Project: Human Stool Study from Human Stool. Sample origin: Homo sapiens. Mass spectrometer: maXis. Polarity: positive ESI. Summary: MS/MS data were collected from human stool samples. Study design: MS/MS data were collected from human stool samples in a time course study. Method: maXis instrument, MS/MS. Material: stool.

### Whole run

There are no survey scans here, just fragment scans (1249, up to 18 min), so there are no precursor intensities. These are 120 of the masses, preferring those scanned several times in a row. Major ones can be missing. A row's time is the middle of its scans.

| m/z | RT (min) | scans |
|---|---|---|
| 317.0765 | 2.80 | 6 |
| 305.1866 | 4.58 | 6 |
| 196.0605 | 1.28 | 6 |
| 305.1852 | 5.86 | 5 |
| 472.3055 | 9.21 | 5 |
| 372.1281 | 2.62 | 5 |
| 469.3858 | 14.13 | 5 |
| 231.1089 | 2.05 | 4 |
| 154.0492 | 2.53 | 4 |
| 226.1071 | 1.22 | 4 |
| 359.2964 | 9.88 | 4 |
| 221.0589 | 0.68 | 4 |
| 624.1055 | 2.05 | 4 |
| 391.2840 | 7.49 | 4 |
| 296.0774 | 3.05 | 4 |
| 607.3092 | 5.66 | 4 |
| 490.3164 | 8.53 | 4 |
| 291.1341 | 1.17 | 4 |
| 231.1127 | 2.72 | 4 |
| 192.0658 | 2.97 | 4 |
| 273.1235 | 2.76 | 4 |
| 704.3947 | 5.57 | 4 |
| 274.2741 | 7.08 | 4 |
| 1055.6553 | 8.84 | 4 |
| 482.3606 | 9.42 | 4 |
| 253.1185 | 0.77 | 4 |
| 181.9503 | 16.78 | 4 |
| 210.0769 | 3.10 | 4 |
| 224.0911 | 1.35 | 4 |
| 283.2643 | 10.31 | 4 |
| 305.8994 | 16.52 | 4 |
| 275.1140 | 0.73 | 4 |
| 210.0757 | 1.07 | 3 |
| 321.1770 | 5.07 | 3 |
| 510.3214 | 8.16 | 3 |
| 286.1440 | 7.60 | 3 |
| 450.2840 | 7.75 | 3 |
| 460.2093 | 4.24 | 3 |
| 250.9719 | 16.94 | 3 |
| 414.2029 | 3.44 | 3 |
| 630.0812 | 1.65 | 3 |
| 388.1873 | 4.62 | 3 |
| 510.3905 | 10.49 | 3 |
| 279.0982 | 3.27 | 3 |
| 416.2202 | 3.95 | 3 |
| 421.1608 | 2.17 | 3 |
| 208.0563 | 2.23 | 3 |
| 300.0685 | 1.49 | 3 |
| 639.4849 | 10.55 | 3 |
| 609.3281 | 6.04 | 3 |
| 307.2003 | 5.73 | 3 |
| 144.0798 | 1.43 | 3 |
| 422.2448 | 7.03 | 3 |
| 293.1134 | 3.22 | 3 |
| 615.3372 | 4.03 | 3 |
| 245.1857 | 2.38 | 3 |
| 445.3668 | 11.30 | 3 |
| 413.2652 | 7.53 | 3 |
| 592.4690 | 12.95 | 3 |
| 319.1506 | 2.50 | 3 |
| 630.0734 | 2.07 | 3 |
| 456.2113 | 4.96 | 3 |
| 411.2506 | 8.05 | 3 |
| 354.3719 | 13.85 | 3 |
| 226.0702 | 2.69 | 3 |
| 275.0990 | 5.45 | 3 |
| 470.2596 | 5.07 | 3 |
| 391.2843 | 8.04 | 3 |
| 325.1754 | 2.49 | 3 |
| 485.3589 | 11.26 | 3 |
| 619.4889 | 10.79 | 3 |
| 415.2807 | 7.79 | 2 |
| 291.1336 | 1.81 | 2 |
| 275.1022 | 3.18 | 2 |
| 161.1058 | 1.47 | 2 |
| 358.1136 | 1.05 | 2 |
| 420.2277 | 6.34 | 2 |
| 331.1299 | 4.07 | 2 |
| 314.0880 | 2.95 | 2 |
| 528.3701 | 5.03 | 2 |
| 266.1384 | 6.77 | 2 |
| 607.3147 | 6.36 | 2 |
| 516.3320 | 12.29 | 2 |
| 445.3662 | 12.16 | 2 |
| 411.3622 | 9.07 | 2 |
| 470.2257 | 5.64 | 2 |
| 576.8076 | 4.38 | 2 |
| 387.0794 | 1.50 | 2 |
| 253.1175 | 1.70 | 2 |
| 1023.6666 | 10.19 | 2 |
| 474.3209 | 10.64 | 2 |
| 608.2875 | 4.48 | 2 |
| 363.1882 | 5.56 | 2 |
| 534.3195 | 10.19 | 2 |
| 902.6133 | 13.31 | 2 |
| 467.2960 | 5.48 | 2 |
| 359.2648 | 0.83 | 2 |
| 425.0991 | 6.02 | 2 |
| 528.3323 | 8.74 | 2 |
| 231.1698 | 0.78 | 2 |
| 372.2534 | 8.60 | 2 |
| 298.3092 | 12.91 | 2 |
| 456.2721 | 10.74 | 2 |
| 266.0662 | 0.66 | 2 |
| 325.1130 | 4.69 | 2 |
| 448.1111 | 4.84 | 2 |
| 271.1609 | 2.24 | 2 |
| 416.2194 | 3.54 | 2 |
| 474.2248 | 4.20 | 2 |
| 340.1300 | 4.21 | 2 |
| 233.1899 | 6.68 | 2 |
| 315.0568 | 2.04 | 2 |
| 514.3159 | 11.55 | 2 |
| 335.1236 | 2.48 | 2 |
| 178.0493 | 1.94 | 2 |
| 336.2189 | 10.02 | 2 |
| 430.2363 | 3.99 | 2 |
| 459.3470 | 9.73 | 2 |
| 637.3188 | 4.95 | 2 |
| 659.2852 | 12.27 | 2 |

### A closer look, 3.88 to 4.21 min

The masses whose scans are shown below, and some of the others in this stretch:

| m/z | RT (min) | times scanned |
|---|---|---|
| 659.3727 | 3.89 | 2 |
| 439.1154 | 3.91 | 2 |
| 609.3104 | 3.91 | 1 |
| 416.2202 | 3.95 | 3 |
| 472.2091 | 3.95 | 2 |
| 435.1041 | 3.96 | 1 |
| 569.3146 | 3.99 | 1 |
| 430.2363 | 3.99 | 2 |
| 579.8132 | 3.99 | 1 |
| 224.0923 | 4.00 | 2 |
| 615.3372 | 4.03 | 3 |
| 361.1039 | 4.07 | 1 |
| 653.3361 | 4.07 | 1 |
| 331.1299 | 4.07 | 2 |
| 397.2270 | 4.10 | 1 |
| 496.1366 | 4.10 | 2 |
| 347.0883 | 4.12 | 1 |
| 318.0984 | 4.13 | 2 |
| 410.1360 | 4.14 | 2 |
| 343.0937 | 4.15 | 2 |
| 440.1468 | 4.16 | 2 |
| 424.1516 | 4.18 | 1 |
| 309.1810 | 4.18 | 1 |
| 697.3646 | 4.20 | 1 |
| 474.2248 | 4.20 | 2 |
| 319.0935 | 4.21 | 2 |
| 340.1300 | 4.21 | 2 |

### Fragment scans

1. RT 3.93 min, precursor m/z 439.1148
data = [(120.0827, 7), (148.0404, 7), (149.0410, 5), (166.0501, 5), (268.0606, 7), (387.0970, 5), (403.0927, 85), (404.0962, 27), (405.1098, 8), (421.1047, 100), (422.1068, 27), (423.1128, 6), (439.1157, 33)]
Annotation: Ranked ion formulas (unconfirmed): C17H24N2NaO8S+ 0.11. Losses from the precursor: H2O to 421.1047, 2 H2O to 403.0927.

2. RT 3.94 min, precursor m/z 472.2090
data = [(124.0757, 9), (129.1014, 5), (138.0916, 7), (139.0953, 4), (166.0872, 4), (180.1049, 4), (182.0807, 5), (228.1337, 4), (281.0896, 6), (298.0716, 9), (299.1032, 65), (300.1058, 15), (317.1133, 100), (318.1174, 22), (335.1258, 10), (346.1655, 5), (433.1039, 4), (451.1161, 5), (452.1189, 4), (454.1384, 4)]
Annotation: Ion formula probably C24H30N3O7+. Confidence 0.51.
Fragment ions:
- 346.1655: C19H24NO5+ loss of C5H6N2O2
- 298.0716: C16H12NO5+ loss of C8H18N2O2
- 281.0896: C16H13N2O3+ loss of C8H17NO4
- 228.1337: C10H18N3O3+
- 182.0807: C9H12NO3+
- 166.0872: C9H12NO2+
- 138.0916: C8H12NO+
- 129.1014: C6H13N2O+
- 124.0757: C7H10NO+

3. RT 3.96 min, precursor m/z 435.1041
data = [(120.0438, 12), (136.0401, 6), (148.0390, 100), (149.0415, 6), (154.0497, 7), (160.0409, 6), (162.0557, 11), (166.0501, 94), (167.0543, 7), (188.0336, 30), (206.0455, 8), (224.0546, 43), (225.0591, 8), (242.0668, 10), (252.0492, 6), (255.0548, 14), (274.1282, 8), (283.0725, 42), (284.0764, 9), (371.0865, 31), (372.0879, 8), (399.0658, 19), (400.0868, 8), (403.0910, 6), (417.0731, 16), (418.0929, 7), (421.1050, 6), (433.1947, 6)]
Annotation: Likely formula C19H18N2O10 ([M+H]+, ion C19H19N2O10+). Confidence 0.71.
Fragment ions:
- 371.0865: C18H15N2O7+ loss of CH2O2 + H2O
- 283.0725: C15H11N2O4+ loss of C4H8O6
- 252.0492: C11H10NO6+ loss of C8H9NO4
- 242.0668: C10H12NO6+ loss of C9H7NO4
- 224.0546: C10H10NO5+
- 206.0455: C10H8NO4+
- 188.0336: C10H6NO3+
- 166.0501: C8H8NO3+
- 162.0557: C9H8NO2+
- 154.0497: C7H8NO3+
- 148.0390: C8H6NO2+
- 136.0401: C7H6NO2+
- 120.0438: C7H6NO+

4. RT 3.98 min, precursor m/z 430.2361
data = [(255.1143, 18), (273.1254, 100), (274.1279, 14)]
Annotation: Likely formula C23H31N3O5 ([M+H]+, ion C23H32N3O5+). Confidence 0.73.

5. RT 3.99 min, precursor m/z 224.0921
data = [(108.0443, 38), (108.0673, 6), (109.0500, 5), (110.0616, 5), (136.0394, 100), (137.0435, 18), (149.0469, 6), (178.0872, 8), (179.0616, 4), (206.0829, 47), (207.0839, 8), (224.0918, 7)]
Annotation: Likely formula C11H13NO4 ([M+H]+, ion C11H14NO4+). Confidence 0.95.
Structure candidates for C11H13NO4 [M+H]+, most likely first:
- 0.48 5-(butanoylamino)-2-hydroxybenzoic acid, CCCC(=O)Nc1ccc(O)c(C(=O)O)c1
- 0.06 2-hydroxy-5-(2-methylpropanoylamino)benzoic acid, CC(C)C(=O)Nc1ccc(O)c(C(=O)O)c1
- 0.46 other
Fragment ions:
- 224.0918: precursor
- 206.0829: C11H12NO3+ loss of H2O
- 178.0872: C10H12NO2+ loss of CH2O2
- 136.0394: C7H6NO2+ loss of C4H8O2
- 110.0616: C6H8NO+ loss of C5H6O3
- 108.0443: C6H6NO+ loss of C5H8O3

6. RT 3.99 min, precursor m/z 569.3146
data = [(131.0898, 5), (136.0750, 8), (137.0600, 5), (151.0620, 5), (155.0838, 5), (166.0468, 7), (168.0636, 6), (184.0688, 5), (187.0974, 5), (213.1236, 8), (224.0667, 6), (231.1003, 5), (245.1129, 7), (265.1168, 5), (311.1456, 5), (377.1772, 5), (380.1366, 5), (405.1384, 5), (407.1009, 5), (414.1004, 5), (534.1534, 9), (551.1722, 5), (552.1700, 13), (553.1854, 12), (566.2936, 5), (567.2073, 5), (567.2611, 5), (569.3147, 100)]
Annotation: Ion formula probably C24H50NaO13+. Another ion of the same compound would help confirm this.

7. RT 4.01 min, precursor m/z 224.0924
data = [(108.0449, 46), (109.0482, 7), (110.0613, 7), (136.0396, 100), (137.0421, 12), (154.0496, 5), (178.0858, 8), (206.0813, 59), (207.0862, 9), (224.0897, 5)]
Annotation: Level 3: related to the [M+H]+ ion of N-Acetyl Mesalazine, CC(=O)Nc1ccc(O)c(C(=O)O)c1, with +C2H4 (+28.0313 Da). That gives C11H13NO4 ([M+H]+). The formula is firmer than the structure.
Fragment ions:
- 224.0897: precursor
- 206.0813: C11H12NO3+ loss of H2O
- 178.0858: C10H12NO2+ loss of CH2O2
- 154.0496: C7H8NO3+ loss of C4H6O
- 136.0396: C7H6NO2+ loss of C4H8O2
- 108.0449: C6H6NO+ loss of C5H8O3

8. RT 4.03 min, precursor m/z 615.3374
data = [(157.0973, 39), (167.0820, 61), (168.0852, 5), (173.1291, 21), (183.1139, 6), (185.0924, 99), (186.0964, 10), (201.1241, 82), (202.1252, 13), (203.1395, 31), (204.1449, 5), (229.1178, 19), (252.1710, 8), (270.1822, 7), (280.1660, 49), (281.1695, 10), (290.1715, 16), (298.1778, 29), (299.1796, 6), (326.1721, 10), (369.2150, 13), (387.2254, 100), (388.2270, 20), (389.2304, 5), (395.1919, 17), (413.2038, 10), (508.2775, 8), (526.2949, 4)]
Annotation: Likely formula C27H46N6O10 ([M+H]+, ion C27H47N6O10+). Confidence 0.98.
Fragment ions:
- 508.2775: C24H38N5O7+ loss of C3H9NO3
- 413.2038: C18H29N4O7+
- 203.1395: C9H19N2O3+
- 201.1241: C9H17N2O3+
- 185.0924: C8H13N2O3+
- 183.1139: C9H15N2O2+
- 173.1291: C8H17N2O2+
- 167.0820: C8H11N2O2+
- 157.0973: C7H13N2O2+

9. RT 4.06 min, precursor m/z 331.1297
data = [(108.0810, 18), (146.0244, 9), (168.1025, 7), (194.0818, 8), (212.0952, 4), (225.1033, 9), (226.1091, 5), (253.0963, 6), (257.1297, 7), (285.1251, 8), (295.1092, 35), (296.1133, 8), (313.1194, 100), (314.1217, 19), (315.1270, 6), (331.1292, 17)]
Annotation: Likely formula C17H18N2O5 ([M+H]+, ion C17H19N2O5+). Confidence 0.95.
Fragment ions:
- 331.1292: precursor
- 313.1194: C17H17N2O4+ loss of H2O
- 295.1092: C17H15N2O3+ loss of 2 H2O
- 285.1251: C16H17N2O3+ loss of CH2O2
- 257.1297: C15H17N2O2+ loss of C2H2O3
- 253.0963: C15H13N2O2+ loss of C2H6O3
- 225.1033: C14H13N2O+ loss of C3H6O4
- 194.0818: C10H12NO3+ loss of C7H7NO2
- 168.1025: C9H14NO2+ loss of C8H5NO3
- 108.0810: C7H10N+

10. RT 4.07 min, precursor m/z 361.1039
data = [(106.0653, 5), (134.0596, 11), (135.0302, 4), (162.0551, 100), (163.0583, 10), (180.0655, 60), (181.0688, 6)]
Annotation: Likely formula C17H16N2O7 ([M+H]+, ion C17H17N2O7+). Confidence 0.91.
Fragment ions:
- 180.0655: C9H10NO3+ loss of C8H7NO4
- 162.0551: C9H8NO2+ loss of C8H9NO5
- 135.0302: C4H7O5+
- 134.0596: C8H8NO+
- 106.0653: C7H8N+

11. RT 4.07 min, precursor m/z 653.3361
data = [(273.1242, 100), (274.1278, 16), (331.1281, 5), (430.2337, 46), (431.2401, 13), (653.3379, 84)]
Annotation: Likely formula C28H54O15 ([M+Na]+, ion C28H54NaO15+). Another ion of the same compound would help confirm this. Confidence 0.70.

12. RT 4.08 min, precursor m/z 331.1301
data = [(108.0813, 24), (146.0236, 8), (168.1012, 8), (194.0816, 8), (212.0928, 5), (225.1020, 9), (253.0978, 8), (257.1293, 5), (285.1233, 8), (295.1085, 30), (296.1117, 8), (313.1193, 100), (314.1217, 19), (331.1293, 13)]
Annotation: Likely formula C17H18N2O5 ([M+H]+, ion C17H19N2O5+). Confidence 0.96.
Fragment ions:
- 331.1293: precursor
- 313.1193: C17H17N2O4+ loss of H2O
- 295.1085: C17H15N2O3+ loss of 2 H2O
- 285.1233: C16H17N2O3+ loss of CH2O2
- 257.1293: C15H17N2O2+ loss of C2H2O3
- 253.0978: C15H13N2O2+ loss of C2H6O3
- 225.1020: C14H13N2O+ loss of C3H6O4
- 212.0928: C10H14NO4+ loss of C7H5NO
- 194.0816: C10H12NO3+ loss of C7H7NO2
- 168.1012: C9H14NO2+ loss of C8H5NO3
- 108.0813: C7H10N+

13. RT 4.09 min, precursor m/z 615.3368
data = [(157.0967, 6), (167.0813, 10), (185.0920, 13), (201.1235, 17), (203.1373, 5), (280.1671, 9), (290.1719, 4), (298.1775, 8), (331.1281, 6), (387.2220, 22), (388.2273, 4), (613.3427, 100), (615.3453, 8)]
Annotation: Likely formula C27H46N6O10 ([M+H]+, ion C27H47N6O10+). Some main peaks are unassigned, so the spectrum may be mixed.

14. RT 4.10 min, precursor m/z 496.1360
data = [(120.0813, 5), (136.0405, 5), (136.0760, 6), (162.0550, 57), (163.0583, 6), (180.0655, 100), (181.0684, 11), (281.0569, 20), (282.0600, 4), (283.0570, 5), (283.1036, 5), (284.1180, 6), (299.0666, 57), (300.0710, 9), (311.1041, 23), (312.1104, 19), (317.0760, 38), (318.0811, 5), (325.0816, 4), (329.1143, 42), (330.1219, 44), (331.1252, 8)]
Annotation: Ranked ion formulas (unconfirmed): C22H27NO10P+ 0.76; C24H22N3O9+ 0.14. The first would be C22H26NO10P as [M+H]+. Under C22H27NO10P+: fragments: 329.1143 C15H22O6P+, 325.0816 C15H18O6P+, 317.0760 C13H18O7P+, 311.1041 C15H20O5P+, 180.0655 C9H10NO3+, 162.0550 C9H8NO2+, 136.0760 C8H10NO+, 136.0405 C7H6NO2+, 120.0813 C8H10N+.

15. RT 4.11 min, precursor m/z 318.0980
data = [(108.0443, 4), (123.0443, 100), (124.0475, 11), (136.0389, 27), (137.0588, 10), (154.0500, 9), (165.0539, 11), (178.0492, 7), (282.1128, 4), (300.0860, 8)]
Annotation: Likely formula C16H15NO6 ([M+H]+, ion C16H16NO6+). Confidence 0.95.
Structure candidates for C16H15NO6 [M+H]+, most likely first:
- 0.29 O=C(CCc1ccc(O)c(O)c1)Nc1ccc(O)cc1C(=O)O
- 0.71 other
Fragment ions:
- 300.0860: C16H14NO5+ loss of H2O
- 178.0492: C9H8NO3+ loss of C7H8O3
- 165.0539: C9H9O3+ loss of C7H7NO3
- 154.0500: C7H8NO3+ loss of C9H8O3
- 137.0588: C8H9O2+ loss of C8H7NO4
- 136.0389: C7H6NO2+ loss of C9H10O4
- 123.0443: C7H7O2+ loss of C9H9NO4
- 108.0443: C6H6NO+

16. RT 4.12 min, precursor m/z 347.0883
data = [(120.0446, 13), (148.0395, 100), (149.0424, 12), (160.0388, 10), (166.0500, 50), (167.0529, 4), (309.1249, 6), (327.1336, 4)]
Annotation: Likely formula C16H14N2O7 ([M+H]+, ion C16H15N2O7+). Confidence 0.95.
Fragment ions:
- 166.0500: C8H8NO3+ loss of C8H7NO4
- 160.0388: C9H6NO2+ loss of C7H9NO5
- 148.0395: C8H6NO2+ loss of C8H9NO5
- 120.0446: C7H6NO+

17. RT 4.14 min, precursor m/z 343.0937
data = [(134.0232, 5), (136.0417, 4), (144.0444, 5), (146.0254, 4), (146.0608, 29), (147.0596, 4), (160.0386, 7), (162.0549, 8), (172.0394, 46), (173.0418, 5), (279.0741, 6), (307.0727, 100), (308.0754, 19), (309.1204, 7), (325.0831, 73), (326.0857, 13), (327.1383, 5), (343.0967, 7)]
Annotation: Likely formula C17H14N2O6 ([M+H]+, ion C17H15N2O6+). Confidence 0.92.
Fragment ions:
- 325.0831: C17H13N2O5+ loss of H2O
- 307.0727: C17H11N2O4+ loss of 2 H2O
- 279.0741: C16H11N2O3+ loss of CH2O2 + H2O
- 172.0394: C10H6NO2+ loss of C7H9NO4
- 162.0549: C9H8NO2+ loss of C8H7NO4
- 160.0386: C9H6NO2+ loss of C8H9NO4
- 146.0608: C9H8NO+ loss of C8H7NO5
- 144.0444: C9H6NO+ loss of C8H9NO5
- 134.0232: C7H4NO2+

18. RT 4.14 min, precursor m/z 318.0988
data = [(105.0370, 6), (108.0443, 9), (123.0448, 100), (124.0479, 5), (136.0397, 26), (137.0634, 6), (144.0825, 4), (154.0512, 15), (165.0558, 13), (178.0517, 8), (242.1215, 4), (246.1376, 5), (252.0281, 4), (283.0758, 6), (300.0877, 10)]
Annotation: Likely formula C16H15NO6 ([M+H]+, ion C16H16NO6+). Confidence 0.94. Likely class: Benzene and substituted derivatives.
Structure candidates for C16H15NO6 [M+H]+, most likely first:
- 0.28 O=C(CCc1ccc(O)c(O)c1)Nc1ccc(O)cc1C(=O)O
- 0.72 other
Fragment ions:
- 300.0877: C16H14NO5+ loss of H2O
- 165.0558: C9H9O3+ loss of C7H7NO3
- 154.0512: C7H8NO3+ loss of C9H8O3
- 136.0397: C7H6NO2+ loss of C9H10O4
- 123.0448: C7H7O2+ loss of C9H9NO4
- 108.0443: C6H6NO+

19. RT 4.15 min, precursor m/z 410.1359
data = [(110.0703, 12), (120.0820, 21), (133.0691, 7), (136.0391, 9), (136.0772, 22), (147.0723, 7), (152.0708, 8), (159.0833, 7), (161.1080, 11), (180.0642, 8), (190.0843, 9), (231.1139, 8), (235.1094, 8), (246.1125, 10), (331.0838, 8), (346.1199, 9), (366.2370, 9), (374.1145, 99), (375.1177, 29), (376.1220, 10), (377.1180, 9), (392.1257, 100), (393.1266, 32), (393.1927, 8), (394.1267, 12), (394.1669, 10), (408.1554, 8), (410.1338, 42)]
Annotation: Ranked ion formulas (unconfirmed): C19H22F2N3O3S+ 0.77; C21H20N3O6+ 0.23. The first would be C19H21F2N3O3S as [M+H]+. Under C19H22F2N3O3S+: fragment formulas: 392.1257 C19H20F2N3O2S+, 374.1145 C19H18F2N3OS+, 190.0843 C11H12NO2+, 159.0833 C8H15OS+, 147.0723 C6H9F2N2+. Losses from the precursor: H2O to 392.1257, 2 H2O to 374.1145.

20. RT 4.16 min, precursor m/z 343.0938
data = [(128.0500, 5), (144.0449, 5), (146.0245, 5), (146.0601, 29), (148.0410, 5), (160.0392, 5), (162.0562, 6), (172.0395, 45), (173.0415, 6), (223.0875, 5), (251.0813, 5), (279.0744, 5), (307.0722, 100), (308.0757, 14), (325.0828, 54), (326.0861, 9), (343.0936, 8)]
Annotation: Likely formula C17H14N2O6 ([M+H]+, ion C17H15N2O6+). Confidence 0.92.
Fragment ions:
- 343.0936: precursor
- 325.0828: C17H13N2O5+ loss of H2O
- 307.0722: C17H11N2O4+ loss of 2 H2O
- 279.0744: C16H11N2O3+ loss of CH2O2 + H2O
- 251.0813: C15H11N2O2+ loss of C2H4O4
- 223.0875: C14H11N2O+ loss of C3H4O5
- 172.0395: C10H6NO2+ loss of C7H9NO4
- 162.0562: C9H8NO2+ loss of C8H7NO4
- 160.0392: C9H6NO2+ loss of C8H9NO4
- 146.0601: C9H8NO+ loss of C8H7NO5
- 144.0449: C9H6NO+ loss of C8H9NO5
- 128.0500: C9H6N+

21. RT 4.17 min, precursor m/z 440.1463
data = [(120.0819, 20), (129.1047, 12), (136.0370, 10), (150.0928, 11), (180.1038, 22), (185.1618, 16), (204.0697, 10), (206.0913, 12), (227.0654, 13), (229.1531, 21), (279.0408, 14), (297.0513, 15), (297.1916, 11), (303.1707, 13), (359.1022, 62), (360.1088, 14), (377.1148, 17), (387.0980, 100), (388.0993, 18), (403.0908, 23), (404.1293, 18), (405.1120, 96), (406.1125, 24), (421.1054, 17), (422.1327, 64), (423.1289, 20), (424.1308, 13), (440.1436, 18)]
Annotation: Likely formula C22H21N3O7 ([M+H]+, ion C22H22N3O7+). Confidence 0.73.
Fragment ions:
- 440.1436: precursor
- 422.1327: C22H20N3O6+ loss of H2O
- 387.0980: C22H15N2O5+ loss of 2 H2O + NH3
- 377.1148: C21H17N2O5+ loss of CH5NO2
- 360.1088: C18H18NO7+ loss of C4H4N2
- 359.1022: C21H15N2O4+
- 227.0654: C9H11N2O5+
- 206.0913: C10H12N3O2+
- 150.0928: C9H12NO+
- 120.0819: C8H10N+

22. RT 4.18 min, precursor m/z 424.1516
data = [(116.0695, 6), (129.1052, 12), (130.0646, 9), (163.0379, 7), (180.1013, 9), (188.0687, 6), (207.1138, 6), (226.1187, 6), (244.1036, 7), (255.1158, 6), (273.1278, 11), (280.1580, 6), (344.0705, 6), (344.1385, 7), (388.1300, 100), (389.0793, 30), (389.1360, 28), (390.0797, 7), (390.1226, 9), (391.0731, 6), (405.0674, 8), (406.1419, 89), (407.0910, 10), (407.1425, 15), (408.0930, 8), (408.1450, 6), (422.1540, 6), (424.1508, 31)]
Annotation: Losses from the precursor: H2O to 406.1419, 2 H2O to 388.1300. By mass alone: 116.0695 C5H10NO2+.

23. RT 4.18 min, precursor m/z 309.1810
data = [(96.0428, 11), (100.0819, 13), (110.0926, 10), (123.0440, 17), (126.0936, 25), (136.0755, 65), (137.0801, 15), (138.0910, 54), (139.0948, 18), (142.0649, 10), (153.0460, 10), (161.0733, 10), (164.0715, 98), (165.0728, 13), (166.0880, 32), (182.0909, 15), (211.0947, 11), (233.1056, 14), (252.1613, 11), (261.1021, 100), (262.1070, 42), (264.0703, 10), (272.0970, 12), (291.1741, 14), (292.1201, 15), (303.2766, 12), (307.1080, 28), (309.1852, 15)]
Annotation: Ion formula probably C16H25N2O4+.

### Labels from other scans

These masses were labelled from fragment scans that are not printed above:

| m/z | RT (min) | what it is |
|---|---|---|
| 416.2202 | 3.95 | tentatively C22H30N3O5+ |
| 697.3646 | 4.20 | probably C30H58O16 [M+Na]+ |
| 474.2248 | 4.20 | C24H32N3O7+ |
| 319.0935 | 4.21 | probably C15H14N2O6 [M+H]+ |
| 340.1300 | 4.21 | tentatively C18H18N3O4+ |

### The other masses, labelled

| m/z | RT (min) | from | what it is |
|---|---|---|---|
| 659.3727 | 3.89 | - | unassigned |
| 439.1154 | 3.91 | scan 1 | unassigned |
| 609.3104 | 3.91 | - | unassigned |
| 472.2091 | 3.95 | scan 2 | tentatively C24H30N3O7+ |
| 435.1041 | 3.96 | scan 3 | probably C19H18N2O10 [M+H]+ |
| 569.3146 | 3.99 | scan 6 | tentatively C24H50NaO13+ |
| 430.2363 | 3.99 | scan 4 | probably C23H31N3O5 [M+H]+ |
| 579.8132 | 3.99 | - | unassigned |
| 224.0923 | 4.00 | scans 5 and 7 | probably C11H13NO4 [M+H]+ |
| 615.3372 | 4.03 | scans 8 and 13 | probably C27H46N6O10 [M+H]+ |
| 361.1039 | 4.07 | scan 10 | probably C17H16N2O7 [M+H]+ |
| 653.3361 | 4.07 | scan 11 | probably C28H54O15 [M+Na]+ |
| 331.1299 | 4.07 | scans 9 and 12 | probably C17H18N2O5 [M+H]+ |
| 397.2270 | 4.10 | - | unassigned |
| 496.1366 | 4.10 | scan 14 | unassigned |
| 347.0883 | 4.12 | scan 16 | probably C16H14N2O7 [M+H]+ |
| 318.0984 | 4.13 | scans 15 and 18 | probably C16H15NO6 [M+H]+ |
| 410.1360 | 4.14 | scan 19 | unassigned |
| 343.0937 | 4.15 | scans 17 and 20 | probably C17H14N2O6 [M+H]+ |
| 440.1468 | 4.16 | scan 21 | probably C22H21N3O7 [M+H]+ |
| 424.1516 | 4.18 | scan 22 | unassigned |
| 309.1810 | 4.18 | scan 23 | tentatively C16H25N2O4+ |